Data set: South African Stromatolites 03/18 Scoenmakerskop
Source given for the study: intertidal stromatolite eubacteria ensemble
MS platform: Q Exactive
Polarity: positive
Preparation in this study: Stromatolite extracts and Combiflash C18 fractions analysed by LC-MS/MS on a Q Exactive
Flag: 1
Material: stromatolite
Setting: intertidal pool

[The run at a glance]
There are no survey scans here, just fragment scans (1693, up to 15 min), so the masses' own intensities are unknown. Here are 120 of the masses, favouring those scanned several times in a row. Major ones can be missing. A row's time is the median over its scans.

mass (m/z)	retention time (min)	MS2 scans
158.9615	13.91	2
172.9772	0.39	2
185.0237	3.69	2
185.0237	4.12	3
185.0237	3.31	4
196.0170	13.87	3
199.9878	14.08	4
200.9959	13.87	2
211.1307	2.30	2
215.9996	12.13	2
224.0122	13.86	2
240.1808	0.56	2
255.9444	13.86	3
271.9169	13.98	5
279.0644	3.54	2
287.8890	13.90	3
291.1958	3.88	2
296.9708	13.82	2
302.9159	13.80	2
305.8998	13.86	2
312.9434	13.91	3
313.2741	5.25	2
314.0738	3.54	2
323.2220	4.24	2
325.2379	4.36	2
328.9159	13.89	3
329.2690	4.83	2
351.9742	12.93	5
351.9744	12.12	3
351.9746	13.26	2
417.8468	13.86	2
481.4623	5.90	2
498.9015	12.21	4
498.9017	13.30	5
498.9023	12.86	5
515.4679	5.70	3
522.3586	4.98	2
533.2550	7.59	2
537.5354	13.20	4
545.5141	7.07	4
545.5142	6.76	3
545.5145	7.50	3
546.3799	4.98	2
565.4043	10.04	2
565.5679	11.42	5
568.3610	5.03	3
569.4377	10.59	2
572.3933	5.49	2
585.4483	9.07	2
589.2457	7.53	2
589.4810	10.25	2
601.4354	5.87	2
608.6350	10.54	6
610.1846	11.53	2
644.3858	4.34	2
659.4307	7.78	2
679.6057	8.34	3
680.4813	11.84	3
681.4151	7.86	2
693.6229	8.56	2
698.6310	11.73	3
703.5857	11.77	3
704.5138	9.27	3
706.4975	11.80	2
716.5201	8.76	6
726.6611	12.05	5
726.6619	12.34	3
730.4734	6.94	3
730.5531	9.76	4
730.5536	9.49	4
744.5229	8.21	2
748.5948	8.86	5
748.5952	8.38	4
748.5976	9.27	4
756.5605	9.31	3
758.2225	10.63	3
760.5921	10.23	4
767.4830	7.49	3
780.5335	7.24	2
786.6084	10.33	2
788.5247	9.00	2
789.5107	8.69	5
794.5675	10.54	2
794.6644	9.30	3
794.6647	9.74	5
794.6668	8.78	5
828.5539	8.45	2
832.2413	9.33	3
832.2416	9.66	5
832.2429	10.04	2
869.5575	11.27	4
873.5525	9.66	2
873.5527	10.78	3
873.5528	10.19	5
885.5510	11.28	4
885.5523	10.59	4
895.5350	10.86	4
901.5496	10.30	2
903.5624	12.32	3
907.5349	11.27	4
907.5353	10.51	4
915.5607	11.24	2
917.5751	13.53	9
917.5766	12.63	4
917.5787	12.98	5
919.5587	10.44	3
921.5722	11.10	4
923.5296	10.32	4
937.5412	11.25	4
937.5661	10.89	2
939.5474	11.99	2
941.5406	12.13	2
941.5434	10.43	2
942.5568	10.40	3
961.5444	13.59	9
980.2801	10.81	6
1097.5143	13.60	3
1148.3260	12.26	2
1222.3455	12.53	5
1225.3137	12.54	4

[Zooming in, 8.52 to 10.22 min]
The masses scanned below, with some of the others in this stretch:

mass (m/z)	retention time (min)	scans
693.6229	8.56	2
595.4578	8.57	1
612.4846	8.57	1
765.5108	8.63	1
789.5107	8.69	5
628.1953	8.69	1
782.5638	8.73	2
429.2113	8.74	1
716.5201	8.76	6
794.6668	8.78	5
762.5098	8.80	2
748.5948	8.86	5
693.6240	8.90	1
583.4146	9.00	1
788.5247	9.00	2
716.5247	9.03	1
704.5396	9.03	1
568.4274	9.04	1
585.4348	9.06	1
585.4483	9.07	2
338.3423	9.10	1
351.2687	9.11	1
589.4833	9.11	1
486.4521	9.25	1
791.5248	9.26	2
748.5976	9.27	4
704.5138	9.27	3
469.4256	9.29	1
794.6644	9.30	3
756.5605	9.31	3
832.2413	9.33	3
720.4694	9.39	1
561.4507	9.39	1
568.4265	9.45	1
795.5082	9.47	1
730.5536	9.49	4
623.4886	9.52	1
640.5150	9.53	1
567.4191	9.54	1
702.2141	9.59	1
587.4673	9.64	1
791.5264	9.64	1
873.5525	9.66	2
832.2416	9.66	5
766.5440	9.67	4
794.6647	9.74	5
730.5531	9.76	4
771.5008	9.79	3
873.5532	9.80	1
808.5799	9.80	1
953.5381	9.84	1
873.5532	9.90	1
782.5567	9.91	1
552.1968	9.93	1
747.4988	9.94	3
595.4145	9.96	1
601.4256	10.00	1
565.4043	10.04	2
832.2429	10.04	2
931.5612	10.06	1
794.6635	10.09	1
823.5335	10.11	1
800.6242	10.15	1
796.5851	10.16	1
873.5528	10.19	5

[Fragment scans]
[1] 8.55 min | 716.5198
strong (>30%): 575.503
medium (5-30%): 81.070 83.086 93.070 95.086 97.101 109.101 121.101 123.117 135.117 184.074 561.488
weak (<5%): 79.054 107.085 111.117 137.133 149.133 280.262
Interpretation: Ion formula C39H75NO8P+; adduct and structure open. Confidence 0.93. Likely class: Glycerophospholipids.
Peak formulas, by exact mass:
  79.054 C6H7+
  81.070 C6H9+
  83.086 C6H11+
  93.070 C7H9+
  95.086 C7H11+
  97.101 C7H13+
  107.085 C8H11+
  109.101 C8H13+
  121.101 C9H13+
  123.117 C9H15+
  135.117 C10H15+
  149.133 C11H17+
  184.074 C5H15NO4P+
  561.488 C36H65O4+
  575.503 C37H67O4+

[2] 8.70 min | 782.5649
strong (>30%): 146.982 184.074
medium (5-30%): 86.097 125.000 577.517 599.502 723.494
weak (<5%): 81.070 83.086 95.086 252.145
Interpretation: Ion formula C42H82NNaO8P+; adduct and structure open. Confidence 0.97. Likely class: Glycerophospholipids.
Peak formulas, by exact mass:
  86.097 C5H12N+
  146.982 C2H5NaO4P+
  723.494 C39H73NaO8P+ (loss of C3H9N)

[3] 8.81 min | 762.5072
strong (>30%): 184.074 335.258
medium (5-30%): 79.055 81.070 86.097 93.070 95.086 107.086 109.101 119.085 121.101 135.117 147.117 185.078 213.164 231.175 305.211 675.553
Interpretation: Level 4: C43H73NO8P+.
Peak formulas, by exact mass:
  79.055 C6H7+
  81.070 C6H9+
  86.097 C5H12N+
  93.070 C7H9+
  95.086 C7H11+
  107.086 C8H11+
  109.101 C8H13+
  119.085 C9H11+
  121.101 C9H13+
  135.117 C10H15+
  147.117 C11H15+
  184.074 C5H15NO4P+
  213.164 C16H21+
  231.175 C16H23O+
  305.211 C19H29O3+
  335.258 C21H35O3+

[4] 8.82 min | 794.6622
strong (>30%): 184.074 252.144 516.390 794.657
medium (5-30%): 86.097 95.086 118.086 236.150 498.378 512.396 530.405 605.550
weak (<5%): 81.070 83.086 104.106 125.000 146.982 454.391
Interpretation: Low-mass fragments fit 118.086 C5H12NO2+, 104.106 C5H14NO+, 95.086 C7H11+, 86.097 C5H12N+, 83.086 C6H11+, 81.070 C6H9+.

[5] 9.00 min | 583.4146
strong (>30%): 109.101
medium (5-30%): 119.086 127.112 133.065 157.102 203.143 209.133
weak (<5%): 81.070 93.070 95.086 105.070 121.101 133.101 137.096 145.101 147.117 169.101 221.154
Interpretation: Ion formula C40H55O3+; adduct and structure open. Confidence 1.00. Likely class: Prenol lipids.
Peak formulas, by exact mass:
  109.101 C8H13+
  119.086 C9H11+
  127.112 C8H15O+
  133.065 C9H9O+
  145.101 C11H13+
  157.102 C12H13+
  203.143 C14H19O+
  209.133 C16H17+
  221.154 C14H21O2+

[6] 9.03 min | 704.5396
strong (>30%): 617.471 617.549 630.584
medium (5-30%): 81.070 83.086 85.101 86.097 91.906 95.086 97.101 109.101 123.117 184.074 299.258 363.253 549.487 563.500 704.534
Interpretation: Low-mass fragments fit 123.117 C9H15+, 109.101 C8H13+, 97.101 C7H13+, 95.086 C7H11+, 86.097 C5H12N+, 85.101 C6H13+, 83.086 C6H11+, 81.070 C6H9+.

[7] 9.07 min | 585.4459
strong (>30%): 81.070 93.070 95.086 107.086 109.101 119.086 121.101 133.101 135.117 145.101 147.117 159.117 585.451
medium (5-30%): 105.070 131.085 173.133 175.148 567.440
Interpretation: Low-mass fragments fit 173.133 C13H17+, 159.117 C12H15+, 147.117 C11H15+, 145.101 C11H13+, 135.117 C10H15+, 133.101 C10H13+, 131.085 C10H11+, 121.101 C9H13+, 119.086 C9H11+, 109.101 C8H13+, 107.086 C8H11+, 105.070 C8H9+, 95.086 C7H11+, 93.070 C7H9+, 81.070 C6H9+. Formula candidates: C44H57+ 0.50.

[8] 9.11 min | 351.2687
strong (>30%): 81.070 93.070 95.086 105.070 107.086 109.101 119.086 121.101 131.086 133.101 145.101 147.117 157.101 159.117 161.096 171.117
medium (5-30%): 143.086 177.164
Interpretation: Ion formula C25H35O+; adduct and structure open. Confidence 1.00. Likely class: Prenol lipids.
Peak formulas, by exact mass:
  81.070 C6H9+
  93.070 C7H9+
  95.086 C7H11+
  105.070 C8H9+
  107.086 C8H11+
  109.101 C8H13+
  119.086 C9H11+
  121.101 C9H13+
  131.086 C10H11+
  133.101 C10H13+
  143.086 C11H11+
  145.101 C11H13+
  147.117 C11H15+
  157.101 C12H13+
  159.117 C12H15+
  161.096 C11H13O+
  171.117 C13H15+
  177.164 C13H21+

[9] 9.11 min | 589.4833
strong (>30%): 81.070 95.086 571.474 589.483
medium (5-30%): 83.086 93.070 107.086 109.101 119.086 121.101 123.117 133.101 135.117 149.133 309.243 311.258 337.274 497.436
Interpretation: Ion formula C37H65O5+; adduct and structure open. Confidence 0.95. Likely class: Glycerolipids.
Peak formulas, by exact mass:
  81.070 C6H9+
  83.086 C6H11+
  93.070 C7H9+
  95.086 C7H11+
  107.086 C8H11+
  109.101 C8H13+
  119.086 C9H11+
  121.101 C9H13+
  123.117 C9H15+
  133.101 C10H13+
  135.117 C10H15+
  149.133 C11H17+
  309.243 C19H33O3+
  311.258 C19H35O3+
  337.274 C21H37O3+
  497.436 C34H57O2+ (loss of C3H8O3)
  571.474 C37H63O4+ (loss of H2O)
  589.483 precursor

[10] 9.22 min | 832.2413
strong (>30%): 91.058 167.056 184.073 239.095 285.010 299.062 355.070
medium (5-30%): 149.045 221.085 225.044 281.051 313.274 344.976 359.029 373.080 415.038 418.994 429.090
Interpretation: Likely siloxane background ion. Confidence 0.95.

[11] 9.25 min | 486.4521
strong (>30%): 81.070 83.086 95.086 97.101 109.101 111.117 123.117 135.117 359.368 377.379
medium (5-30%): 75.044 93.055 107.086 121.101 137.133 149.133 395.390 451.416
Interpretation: Likely formula C29H56O4 ([M+NH4]+, ion C29H60NO4+). Confidence 0.99. Likely class: Glycerolipids.
Peak formulas, by exact mass:
  75.044 C3H7O2+
  81.070 C6H9+
  83.086 C6H11+
  93.055 C3H9O3+
  95.086 C7H11+
  97.101 C7H13+
  107.086 C8H11+
  109.101 C8H13+
  111.117 C8H15+
  121.101 C9H13+
  123.117 C9H15+
  135.117 C10H15+
  137.133 C10H17+
  149.133 C11H17+
  359.368 C26H47+
  377.379 C26H49O+
  395.390 C26H51O2+ (loss of C3H9NO2)
  451.416 C29H55O3+ (loss of H2O + NH3)

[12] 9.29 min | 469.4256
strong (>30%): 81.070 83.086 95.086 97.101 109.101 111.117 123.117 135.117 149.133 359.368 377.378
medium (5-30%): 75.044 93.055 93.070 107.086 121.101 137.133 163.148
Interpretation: Comes out with scan 11, and the two masses fit one molecule, C29H56O4, as [M+NH4]+ there and [M+H]+ here. [M+H]+ of MG 26:1, C29H56O4. Confidence 0.92.
Peak formulas, by exact mass:
  75.044 C3H7O2+
  81.070 C6H9+
  83.086 C6H11+
  93.055 C3H9O3+
  93.070 C7H9+
  95.086 C7H11+
  97.101 C7H13+
  107.086 C8H11+
  109.101 C8H13+
  111.117 C8H15+
  121.101 C9H13+
  123.117 C9H15+
  135.117 C10H15+
  137.133 C10H17+
  149.133 C11H17+
  163.148 C12H19+
  359.368 C26H47+
  377.378 C26H49O+ (loss of C3H8O3)

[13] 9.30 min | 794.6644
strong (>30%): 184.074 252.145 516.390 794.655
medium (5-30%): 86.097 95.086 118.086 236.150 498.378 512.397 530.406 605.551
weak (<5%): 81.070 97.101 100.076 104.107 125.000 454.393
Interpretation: Low-mass fragments fit 118.086 C5H12NO2+, 104.107 C5H14NO+, 100.076 C5H10NO+, 97.101 C7H13+, 95.086 C7H11+, 86.097 C5H12N+, 81.070 C6H9+.

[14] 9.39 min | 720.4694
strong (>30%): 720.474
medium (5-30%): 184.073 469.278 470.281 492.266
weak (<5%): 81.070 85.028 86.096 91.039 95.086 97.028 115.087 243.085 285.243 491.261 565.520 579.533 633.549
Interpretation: Low-mass fragments fit 115.087 C5H11N2O+, 95.086 C7H11+, 91.039 C3H7O3+, 86.096 C5H12N+, 85.028 C4H5O2+, 81.070 C6H9+.

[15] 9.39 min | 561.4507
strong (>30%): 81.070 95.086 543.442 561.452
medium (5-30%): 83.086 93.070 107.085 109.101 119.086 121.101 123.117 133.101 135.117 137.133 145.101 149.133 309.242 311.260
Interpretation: Likely formula C35H60O5 ([M+H]+, ion C35H61O5+). Confidence 0.90. Likely class: Glycerolipids.
Peak formulas, by exact mass:
  81.070 C6H9+
  83.086 C6H11+
  93.070 C7H9+
  95.086 C7H11+
  107.085 C8H11+
  109.101 C8H13+
  119.086 C9H11+
  121.101 C9H13+
  123.117 C9H15+
  133.101 C10H13+
  135.117 C10H15+
  137.133 C10H17+
  145.101 C11H13+
  149.133 C11H17+
  309.242 C19H33O3+
  311.260 C19H35O3+
  543.442 C35H59O4+ (loss of H2O)
  561.452 precursor

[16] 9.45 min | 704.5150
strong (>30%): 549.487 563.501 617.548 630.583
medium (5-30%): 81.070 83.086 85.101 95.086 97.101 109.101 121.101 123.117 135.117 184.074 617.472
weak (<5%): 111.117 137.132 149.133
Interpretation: Low-mass fragments fit 135.117 C10H15+, 123.117 C9H15+, 121.101 C9H13+, 109.101 C8H13+, 97.101 C7H13+, 95.086 C7H11+, 85.101 C6H13+, 83.086 C6H11+, 81.070 C6H9+.

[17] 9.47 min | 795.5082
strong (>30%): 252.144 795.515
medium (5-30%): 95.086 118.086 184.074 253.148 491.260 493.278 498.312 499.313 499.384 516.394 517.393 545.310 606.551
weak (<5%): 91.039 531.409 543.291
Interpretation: Low-mass fragments fit 118.086 C5H12NO2+, 95.086 C7H11+, 91.039 C3H7O3+.

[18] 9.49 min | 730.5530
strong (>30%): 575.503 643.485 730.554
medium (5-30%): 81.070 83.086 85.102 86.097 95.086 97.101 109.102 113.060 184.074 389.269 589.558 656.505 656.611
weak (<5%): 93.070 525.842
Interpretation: Low-mass fragments fit 113.060 C6H9O2+, 109.102 C8H13+, 97.101 C7H13+, 95.086 C7H11+, 86.097 C5H12N+, 85.102 C6H13+, 83.086 C6H11+, 81.070 C6H9+.

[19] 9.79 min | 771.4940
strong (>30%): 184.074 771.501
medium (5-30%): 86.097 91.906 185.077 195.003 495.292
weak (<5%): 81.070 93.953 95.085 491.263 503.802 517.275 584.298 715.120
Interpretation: Low-mass fragments fit 95.085 C7H11+, 86.097 C5H12N+, 81.070 C6H9+.

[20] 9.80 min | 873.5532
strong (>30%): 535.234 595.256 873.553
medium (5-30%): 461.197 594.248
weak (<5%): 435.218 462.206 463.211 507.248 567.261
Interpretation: Likely formula C54H72N4O6 ([M+H]+, ion C54H73N4O6+). Confidence 0.83. Likely class: Tetrapyrroles and derivatives.
Peak formulas, by exact mass:
  535.234 C32H31N4O4+
  567.261 C33H35N4O5+
  594.248 C34H34N4O6+•
  595.256 C34H35N4O6+
  873.553 precursor

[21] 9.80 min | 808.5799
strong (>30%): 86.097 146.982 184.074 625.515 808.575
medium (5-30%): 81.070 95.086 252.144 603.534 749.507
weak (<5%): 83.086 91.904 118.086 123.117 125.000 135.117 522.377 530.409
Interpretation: Best ion formula, uncertain: C44H84NNaO8P+. Confidence 0.77. Likely class: Glycerophospholipids.
Peak formulas, by exact mass:
  81.070 C6H9+
  86.097 C5H12N+
  95.086 C7H11+
  118.086 C5H12NO2+
  146.982 C2H5NaO4P+
  749.507 C41H75NaO8P+ (loss of C3H9N)
  808.575 precursor

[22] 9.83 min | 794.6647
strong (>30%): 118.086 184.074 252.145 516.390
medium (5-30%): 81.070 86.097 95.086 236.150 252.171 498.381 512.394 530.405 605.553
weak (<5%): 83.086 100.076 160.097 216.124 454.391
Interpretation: Low-mass fragments fit 118.086 C5H12NO2+, 95.086 C7H11+, 86.097 C5H12N+, 81.070 C6H9+.

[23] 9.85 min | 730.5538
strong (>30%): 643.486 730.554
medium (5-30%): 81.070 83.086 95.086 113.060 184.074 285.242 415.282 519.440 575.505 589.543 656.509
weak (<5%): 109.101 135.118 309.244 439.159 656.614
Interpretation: Low-mass fragments fit 113.060 C6H9O2+, 95.086 C7H11+, 83.086 C6H11+, 81.070 C6H9+.

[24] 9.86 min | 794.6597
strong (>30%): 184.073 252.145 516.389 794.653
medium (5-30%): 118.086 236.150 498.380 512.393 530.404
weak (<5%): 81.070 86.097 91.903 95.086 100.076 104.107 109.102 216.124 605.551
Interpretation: Low-mass fragments fit 118.086 C5H12NO2+, 109.102 C8H13+, 104.107 C5H14NO+, 81.070 C6H9+.

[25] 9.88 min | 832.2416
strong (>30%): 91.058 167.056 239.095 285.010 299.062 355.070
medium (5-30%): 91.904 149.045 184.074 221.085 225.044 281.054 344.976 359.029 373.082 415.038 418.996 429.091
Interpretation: Likely siloxane background ion. Confidence 0.95.

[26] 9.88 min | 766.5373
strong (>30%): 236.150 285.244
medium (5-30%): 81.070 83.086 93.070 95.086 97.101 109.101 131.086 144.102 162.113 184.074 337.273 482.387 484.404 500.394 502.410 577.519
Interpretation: Low-mass fragments fit 162.113 C7H16NO3+, 144.102 C7H14NO2+, 131.086 C10H11+, 109.101 C8H13+, 97.101 C7H13+, 95.086 C7H11+, 93.070 C7H9+, 83.086 C6H11+, 81.070 C6H9+.

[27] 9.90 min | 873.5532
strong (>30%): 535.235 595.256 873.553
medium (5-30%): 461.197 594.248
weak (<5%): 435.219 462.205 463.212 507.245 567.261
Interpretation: Likely formula C54H72N4O6 ([M+H]+, ion C54H73N4O6+). Confidence 0.83. Likely class: Tetrapyrroles and derivatives.
Peak formulas, by exact mass:
  535.235 C32H31N4O4+
  594.248 C34H34N4O6+•
  595.256 C34H35N4O6+
  873.553 precursor

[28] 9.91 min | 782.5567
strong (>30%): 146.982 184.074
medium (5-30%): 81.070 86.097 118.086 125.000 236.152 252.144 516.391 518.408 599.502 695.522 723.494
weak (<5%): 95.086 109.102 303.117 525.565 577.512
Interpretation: Low-mass fragments fit 118.086 C5H12NO2+, 86.097 C5H12N+, 81.070 C6H9+.

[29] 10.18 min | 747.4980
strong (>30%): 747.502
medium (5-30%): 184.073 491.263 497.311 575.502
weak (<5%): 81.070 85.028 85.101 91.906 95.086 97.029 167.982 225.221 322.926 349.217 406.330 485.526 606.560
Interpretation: Low-mass fragments fit 97.029 C5H5O2+, 95.086 C7H11+, 85.101 C6H13+, 85.028 C4H5O2+, 81.070 C6H9+.

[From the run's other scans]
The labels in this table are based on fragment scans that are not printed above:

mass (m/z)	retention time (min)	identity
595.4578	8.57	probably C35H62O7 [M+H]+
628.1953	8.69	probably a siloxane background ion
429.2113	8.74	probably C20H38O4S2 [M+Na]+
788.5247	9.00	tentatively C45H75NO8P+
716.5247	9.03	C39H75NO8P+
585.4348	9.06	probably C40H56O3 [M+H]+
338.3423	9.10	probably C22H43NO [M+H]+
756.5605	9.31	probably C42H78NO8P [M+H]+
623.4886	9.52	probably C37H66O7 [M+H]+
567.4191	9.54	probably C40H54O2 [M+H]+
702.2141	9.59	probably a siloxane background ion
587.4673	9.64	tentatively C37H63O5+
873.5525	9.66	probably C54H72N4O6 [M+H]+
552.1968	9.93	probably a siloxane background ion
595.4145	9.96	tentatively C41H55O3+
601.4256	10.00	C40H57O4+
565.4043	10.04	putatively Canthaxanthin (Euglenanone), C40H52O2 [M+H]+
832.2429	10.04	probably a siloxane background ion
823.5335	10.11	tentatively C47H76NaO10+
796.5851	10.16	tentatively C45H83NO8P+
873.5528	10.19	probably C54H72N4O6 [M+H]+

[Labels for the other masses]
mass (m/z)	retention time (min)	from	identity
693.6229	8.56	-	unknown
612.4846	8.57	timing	probably [M+NH4]+ of the molecule that gives 595.4578 (C35H62O7)
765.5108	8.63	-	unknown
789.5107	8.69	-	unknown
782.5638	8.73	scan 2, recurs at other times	C42H82NNaO8P+ (perhaps background, or a peak's tail)
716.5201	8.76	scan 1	C39H75NO8P+
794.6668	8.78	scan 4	unknown
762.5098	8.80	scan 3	C43H73NO8P+
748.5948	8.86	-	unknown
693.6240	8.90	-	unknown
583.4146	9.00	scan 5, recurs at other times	C40H55O3+ (perhaps background, or a peak's tail)
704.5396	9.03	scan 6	unknown
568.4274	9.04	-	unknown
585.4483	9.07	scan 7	unknown
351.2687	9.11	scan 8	C25H35O+
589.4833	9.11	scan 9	C37H65O5+
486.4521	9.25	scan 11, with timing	probably [M+NH4]+ of the molecule that gives 469.4256 (MG 26:1)
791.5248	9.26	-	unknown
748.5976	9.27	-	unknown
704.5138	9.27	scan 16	unknown
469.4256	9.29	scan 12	MG 26:1, C29H56O4 [M+H]+
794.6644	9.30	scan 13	unknown
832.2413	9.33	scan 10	probably a siloxane background ion
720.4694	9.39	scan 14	unknown
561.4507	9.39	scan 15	probably C35H60O5 [M+H]+
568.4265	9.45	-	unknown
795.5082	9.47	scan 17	unknown
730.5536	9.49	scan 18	unknown
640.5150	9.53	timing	probably [M+NH4]+ of the molecule that gives 623.4886 (C37H66O7)
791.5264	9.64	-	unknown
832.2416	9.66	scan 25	probably a siloxane background ion
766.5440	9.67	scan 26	unknown
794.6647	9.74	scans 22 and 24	unknown
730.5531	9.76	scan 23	unknown
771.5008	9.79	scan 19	unknown
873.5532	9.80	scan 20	probably C54H72N4O6 [M+H]+
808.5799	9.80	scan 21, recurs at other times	tentatively C44H84NNaO8P+ (perhaps background, or a peak's tail)
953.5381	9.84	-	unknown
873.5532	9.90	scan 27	probably C54H72N4O6 [M+H]+
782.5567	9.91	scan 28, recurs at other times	unknown (perhaps background, or a peak's tail)
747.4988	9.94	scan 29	unknown
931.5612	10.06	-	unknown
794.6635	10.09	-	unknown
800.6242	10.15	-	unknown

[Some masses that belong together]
- At 8.57 min, 2 masses probably come from one molecule, C35H62O7: 595.4578 [M+H]+ and 612.4846 [M+NH4]+.
- At 9.29 min, 2 masses probably come from one molecule, MG 26:1 (C29H56O4): 469.4256 [M+H]+ and 486.4521 [M+NH4]+.
- At 9.52 min, 2 masses probably come from one molecule, C37H66O7: 623.4886 [M+H]+ and 640.5150 [M+NH4]+.